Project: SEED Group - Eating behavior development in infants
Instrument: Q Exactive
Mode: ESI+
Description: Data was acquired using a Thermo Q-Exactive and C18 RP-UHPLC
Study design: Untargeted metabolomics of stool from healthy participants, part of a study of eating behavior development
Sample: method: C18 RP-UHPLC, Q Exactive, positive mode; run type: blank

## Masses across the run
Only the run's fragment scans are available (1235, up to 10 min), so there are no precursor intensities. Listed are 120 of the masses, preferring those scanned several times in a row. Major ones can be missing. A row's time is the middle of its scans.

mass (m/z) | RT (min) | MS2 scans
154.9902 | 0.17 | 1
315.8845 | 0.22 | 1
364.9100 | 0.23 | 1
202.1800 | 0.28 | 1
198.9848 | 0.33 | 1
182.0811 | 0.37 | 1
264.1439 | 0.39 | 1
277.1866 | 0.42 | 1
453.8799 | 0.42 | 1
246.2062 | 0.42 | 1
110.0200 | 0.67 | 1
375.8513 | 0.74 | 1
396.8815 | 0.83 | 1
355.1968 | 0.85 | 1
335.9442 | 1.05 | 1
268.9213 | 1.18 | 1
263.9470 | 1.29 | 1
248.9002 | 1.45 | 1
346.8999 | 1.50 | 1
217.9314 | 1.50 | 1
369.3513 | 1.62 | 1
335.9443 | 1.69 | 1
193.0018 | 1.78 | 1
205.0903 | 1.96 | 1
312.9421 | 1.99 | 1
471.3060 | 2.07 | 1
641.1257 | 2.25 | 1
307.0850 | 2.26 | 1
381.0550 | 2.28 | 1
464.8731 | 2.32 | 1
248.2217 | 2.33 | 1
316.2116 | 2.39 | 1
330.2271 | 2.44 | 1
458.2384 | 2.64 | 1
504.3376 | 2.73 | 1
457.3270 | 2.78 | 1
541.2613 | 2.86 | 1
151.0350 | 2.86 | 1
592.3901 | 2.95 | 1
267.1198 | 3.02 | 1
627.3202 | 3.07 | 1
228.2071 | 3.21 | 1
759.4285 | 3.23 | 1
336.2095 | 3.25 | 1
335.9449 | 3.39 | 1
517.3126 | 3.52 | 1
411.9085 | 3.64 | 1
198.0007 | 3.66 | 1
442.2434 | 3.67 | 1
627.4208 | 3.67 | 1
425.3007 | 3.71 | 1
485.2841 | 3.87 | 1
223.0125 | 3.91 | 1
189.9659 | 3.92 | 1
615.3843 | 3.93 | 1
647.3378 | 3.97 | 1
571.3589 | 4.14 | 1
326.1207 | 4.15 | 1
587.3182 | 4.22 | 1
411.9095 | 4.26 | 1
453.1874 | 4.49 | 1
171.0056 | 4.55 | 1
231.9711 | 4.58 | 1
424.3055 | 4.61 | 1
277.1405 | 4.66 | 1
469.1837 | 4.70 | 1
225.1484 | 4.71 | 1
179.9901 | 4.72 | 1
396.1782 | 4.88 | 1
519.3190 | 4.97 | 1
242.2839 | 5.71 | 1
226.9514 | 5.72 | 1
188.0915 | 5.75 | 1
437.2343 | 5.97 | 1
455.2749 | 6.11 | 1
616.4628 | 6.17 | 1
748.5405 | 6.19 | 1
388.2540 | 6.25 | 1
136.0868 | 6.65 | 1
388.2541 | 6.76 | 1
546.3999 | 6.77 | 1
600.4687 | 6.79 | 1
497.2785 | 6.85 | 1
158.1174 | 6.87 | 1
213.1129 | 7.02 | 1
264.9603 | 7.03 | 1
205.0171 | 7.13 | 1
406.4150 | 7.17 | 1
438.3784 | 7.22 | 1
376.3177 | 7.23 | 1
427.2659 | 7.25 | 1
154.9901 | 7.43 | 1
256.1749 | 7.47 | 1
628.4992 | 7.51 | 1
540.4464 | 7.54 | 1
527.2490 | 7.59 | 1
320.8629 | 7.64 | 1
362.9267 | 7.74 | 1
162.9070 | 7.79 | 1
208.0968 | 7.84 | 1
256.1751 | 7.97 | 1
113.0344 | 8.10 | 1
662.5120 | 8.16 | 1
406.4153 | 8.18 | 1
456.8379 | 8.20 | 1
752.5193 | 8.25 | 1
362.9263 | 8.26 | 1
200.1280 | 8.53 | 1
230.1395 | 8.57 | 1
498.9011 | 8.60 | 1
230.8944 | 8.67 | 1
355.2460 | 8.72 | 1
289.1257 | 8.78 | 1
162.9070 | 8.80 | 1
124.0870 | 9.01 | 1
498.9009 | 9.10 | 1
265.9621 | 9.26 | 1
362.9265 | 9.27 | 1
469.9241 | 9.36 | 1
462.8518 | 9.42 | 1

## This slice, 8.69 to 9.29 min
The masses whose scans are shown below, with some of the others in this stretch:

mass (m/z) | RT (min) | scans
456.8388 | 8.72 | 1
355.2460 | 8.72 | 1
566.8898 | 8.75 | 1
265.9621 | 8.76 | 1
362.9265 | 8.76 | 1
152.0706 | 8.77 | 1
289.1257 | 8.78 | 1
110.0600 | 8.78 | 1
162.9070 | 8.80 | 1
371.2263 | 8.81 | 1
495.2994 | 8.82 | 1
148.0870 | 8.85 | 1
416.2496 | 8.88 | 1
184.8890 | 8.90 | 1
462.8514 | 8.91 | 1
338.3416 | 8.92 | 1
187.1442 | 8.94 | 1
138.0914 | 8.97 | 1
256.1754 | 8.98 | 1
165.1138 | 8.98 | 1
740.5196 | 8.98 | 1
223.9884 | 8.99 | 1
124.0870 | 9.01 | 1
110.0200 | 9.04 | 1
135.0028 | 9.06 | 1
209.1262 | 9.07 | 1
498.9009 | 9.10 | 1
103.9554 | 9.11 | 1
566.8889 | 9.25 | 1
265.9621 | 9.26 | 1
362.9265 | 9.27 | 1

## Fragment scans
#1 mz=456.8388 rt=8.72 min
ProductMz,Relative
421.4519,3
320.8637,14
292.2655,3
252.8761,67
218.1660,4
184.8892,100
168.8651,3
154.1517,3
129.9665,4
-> Reads as inorganic or metal-containing ion. Confidence 0.80.

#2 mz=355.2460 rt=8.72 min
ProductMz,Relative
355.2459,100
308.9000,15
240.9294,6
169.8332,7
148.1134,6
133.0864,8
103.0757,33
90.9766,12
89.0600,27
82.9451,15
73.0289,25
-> Low-mass fragments fit 133.0864 C6H13O3+, 103.0757 C5H11O2+, 89.0600 C4H9O2+, 73.0289 C3H5O2+. Possible markers: 133.0864 (polyethylene glycol unit), 89.0600 (polyethylene glycol unit). No confident formula. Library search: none.

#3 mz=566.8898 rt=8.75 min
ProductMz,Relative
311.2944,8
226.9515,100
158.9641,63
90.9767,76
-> Reads as salt cluster ion. Confidence 0.80.

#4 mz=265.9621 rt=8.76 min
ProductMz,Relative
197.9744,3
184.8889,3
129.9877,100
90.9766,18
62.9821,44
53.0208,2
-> Reads as inorganic or metal-containing ion. Confidence 0.80.

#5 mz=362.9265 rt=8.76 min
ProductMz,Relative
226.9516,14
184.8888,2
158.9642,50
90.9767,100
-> Reads as salt cluster ion. Confidence 0.94.

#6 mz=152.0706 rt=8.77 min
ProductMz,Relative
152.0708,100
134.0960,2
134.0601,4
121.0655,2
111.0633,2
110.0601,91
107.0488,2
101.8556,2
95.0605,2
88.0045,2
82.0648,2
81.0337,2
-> Composition C8H10NO2+; not identified further. Confidence 1.00.
Fragment ions:
m/z 152.0708 C8H10NO2+ (precursor)
m/z 134.0601 C8H8NO+ loss of H2O
m/z 110.0601 C6H8NO+ loss of C2H2O

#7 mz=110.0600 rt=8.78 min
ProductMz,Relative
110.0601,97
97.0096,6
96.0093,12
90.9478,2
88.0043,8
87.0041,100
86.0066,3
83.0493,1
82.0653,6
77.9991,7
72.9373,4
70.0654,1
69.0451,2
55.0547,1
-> Composition C6H8NO+; not identified further. A better scan would help confirm this.

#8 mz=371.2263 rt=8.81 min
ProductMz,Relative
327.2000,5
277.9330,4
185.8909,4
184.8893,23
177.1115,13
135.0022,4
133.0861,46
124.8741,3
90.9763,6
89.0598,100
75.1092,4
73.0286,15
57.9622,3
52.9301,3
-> [M+H]+ of C16H34O9, probably Octaethylene glycol, OCCOCCOCCOCCOCCOCCOCCOCCO. Confidence 0.88. Likely class: Organooxygen compounds.
Fragment ions:
m/z 177.1115 C8H17O4+ from *CCOCCOCCOCCO
m/z 133.0861 C6H13O3+ from *CCOCCOCCO
m/z 89.0598 C4H9O2+ from *CCOCCO
m/z 73.0286 C3H5O2+
Chance of each structure for C16H34O9 [M+H]+:
88% Octaethylene glycol, OCCOCCOCCOCCOCCOCCOCCOCCO
12% none of these

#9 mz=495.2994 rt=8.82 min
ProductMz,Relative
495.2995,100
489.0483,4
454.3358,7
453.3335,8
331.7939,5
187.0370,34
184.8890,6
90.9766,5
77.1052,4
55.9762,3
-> Composition C29H45NaO3P+; not identified further. This ion alone may not settle the call.

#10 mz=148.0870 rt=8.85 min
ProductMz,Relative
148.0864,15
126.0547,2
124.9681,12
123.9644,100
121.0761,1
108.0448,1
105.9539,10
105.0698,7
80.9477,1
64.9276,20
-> Ion formula probably C8H10N3+. This ion alone may not settle the call. Some main peaks are unassigned, so the spectrum may be mixed.

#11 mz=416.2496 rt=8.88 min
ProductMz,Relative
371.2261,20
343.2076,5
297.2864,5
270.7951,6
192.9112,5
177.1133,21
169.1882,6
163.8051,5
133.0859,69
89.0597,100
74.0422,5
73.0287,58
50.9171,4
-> C17H38NO10+; most likely C17H34O10 as [M+NH4]+. No structure assigned. Confidence 0.89. Likely class: Carboxylic acids and derivatives.
Fragment ions:
m/z 133.0859 C6H13O3+
m/z 89.0597 C4H9O2+
m/z 73.0287 C3H5O2+
Chance of each structure for C17H34O10 [M+NH4]+:
21% O=COCCOCCOCCOCCOCCOCCOCCOCCO (in silico)
79% none of these

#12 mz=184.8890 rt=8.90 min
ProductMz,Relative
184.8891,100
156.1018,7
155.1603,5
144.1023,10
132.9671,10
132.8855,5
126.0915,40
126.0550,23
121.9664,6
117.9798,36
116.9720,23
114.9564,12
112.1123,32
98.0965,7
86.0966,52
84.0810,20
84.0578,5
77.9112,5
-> Reads as inorganic or metal-containing ion. A better scan would help confirm this. Confidence 0.78.

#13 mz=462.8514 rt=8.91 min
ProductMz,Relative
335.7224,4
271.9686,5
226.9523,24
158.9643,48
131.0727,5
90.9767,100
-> Probably not a sample metabolite as such: salt cluster ion, C4H8O10Cl2Na6K+. Confidence 0.87.

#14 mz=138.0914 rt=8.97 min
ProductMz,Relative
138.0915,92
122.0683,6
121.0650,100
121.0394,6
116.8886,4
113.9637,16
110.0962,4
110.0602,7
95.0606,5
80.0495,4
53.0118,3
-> Composition C8H12NO+; not identified further. A better scan would help confirm this. Confidence 0.98.
Fragment ions:
m/z 138.0915 C8H12NO+ (precursor)
m/z 121.0650 C8H9O+ loss of NH3
m/z 110.0602 C6H8NO+ loss of C2H4
m/z 80.0495 C5H6N+ loss of C3H6O

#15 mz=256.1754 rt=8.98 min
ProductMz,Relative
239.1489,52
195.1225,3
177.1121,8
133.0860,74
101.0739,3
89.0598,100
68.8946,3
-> [M+NH4]+ of C10H22O6; probably pentaethylene glycol, OCCOCCOCCOCCOCCO or a near isomer. Confidence 0.75. Likely class: Organooxygen compounds.
Fragment ions:
m/z 239.1489 C10H23O6+ loss of NH3
m/z 177.1121 C8H17O4+
m/z 133.0860 C6H13O3+
m/z 89.0598 C4H9O2+
Chance of each structure for C10H22O6 [M+NH4]+:
46% pentaethylene glycol, OCCOCCOCCOCCOCCO
54% none of these

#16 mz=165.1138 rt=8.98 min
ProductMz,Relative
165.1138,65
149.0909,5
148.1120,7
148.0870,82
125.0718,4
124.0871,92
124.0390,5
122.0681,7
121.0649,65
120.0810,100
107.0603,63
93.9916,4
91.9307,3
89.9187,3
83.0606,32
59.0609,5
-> Composition C8H13N4+; not identified further. Confidence 1.00.
Fragment ions:
m/z 165.1138 C8H13N4+ (precursor)
m/z 148.0870 C8H10N3+ loss of NH3
m/z 124.0871 C6H10N3+ loss of C2H3N
m/z 107.0603 C6H7N2+ loss of C2H6N2
m/z 83.0606 C4H7N2+ loss of C4H6N2
m/z 59.0609 C2H7N2+ loss of C6H6N2

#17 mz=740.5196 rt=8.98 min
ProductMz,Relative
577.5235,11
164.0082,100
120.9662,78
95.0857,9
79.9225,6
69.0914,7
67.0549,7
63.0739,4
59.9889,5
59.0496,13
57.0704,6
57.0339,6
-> C39H76NNaO8P+; most likely C39H76NO8P as [M+Na]+. No structure assigned. Confidence 0.91. Likely class: Glycerophospholipids.
Fragment ions:
m/z 164.0082 C2H8NNaO4P+
m/z 95.0857 C7H11+
m/z 67.0549 C5H7+
m/z 59.0496 C3H7O+
m/z 57.0704 C4H9+
m/z 57.0339 C3H5O+

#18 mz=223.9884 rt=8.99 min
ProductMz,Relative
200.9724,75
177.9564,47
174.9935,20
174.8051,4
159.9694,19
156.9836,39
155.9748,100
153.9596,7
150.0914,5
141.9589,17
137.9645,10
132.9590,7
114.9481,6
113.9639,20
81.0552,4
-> Reads as inorganic or metal-containing ion. Confidence 0.80.

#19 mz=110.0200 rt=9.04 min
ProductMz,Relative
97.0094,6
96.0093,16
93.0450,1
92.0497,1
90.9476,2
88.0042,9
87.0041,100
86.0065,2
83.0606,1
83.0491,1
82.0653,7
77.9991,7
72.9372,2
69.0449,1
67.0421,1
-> Reads as inorganic or metal-containing ion. A better scan would help confirm this. Confidence 0.89.

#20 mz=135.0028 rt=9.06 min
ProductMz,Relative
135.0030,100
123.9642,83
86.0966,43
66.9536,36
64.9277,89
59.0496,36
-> Reads as inorganic or metal-containing ion. Confidence 0.65.

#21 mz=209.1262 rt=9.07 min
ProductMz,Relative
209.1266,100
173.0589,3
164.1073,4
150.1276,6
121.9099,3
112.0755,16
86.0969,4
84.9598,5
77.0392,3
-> C9H18N2NaO2+; most likely C9H18N2O2 as [M+Na]+. No structure assigned. This ion alone may not settle the call. Confidence 0.82.
Fragment ions:
m/z 209.1266 C9H18N2NaO2+ (precursor)
m/z 112.0755 C6H10NO+ loss of C3H8NNaO
m/z 86.0969 C5H12N+ loss of C4H6NNaO2
m/z 77.0392 C6H5+

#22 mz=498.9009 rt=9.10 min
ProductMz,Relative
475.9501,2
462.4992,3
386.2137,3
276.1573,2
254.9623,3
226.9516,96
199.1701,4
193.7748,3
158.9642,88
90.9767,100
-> Reads as salt cluster ion. Confidence 0.96.

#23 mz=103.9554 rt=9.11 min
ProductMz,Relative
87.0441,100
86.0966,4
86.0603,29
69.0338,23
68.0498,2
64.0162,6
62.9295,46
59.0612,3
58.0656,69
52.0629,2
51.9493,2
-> No confident formula. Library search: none.

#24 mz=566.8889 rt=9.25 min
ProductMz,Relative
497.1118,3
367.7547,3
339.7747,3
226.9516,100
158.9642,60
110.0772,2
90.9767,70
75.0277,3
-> Reads as salt cluster ion. Confidence 0.80.

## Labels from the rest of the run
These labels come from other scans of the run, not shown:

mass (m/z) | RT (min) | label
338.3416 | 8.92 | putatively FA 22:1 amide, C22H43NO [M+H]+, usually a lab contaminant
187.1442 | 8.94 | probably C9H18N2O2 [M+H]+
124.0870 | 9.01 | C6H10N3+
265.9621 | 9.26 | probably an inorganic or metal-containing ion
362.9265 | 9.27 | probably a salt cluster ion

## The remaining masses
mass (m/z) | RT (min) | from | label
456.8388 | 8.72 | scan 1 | probably an inorganic or metal-containing ion
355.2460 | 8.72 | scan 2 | unknown
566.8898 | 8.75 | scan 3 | probably a salt cluster ion
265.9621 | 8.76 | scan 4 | probably an inorganic or metal-containing ion
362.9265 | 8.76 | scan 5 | probably a salt cluster ion
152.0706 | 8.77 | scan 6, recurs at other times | C8H10NO2+ (perhaps background, or a peak's tail)
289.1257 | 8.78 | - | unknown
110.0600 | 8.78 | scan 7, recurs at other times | probably C6H8NO+ (perhaps background, or a peak's tail)
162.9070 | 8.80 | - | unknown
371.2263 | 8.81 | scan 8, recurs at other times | likely Octaethylene glycol, C16H34O9 [M+H]+, usually a lab contaminant (perhaps background, or a peak's tail)
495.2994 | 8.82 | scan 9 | probably C29H45NaO3P+
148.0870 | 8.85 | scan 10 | tentatively C8H10N3+ (the spectrum may be mixed)
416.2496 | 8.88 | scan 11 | probably C17H34O10 [M+NH4]+
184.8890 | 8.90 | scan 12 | probably an inorganic or metal-containing ion
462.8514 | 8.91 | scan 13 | probably a salt cluster ion
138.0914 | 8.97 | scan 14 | probably C8H12NO+
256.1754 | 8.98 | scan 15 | likely pentaethylene glycol or an isomer, C10H22O6 [M+NH4]+, usually a lab contaminant
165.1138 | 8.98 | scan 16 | C8H13N4+
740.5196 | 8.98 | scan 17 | probably C39H76NO8P [M+Na]+
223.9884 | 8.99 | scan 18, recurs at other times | probably an inorganic or metal-containing ion (perhaps background, or a peak's tail)
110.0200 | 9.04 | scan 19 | probably an inorganic or metal-containing ion
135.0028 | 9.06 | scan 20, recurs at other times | probably an inorganic or metal-containing ion (perhaps background, or a peak's tail)
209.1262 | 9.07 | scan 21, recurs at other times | probably C9H18N2O2 [M+Na]+ (perhaps background, or a peak's tail)
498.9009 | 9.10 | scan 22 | probably a salt cluster ion
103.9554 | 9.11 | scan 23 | unknown
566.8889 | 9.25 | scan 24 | probably a salt cluster ion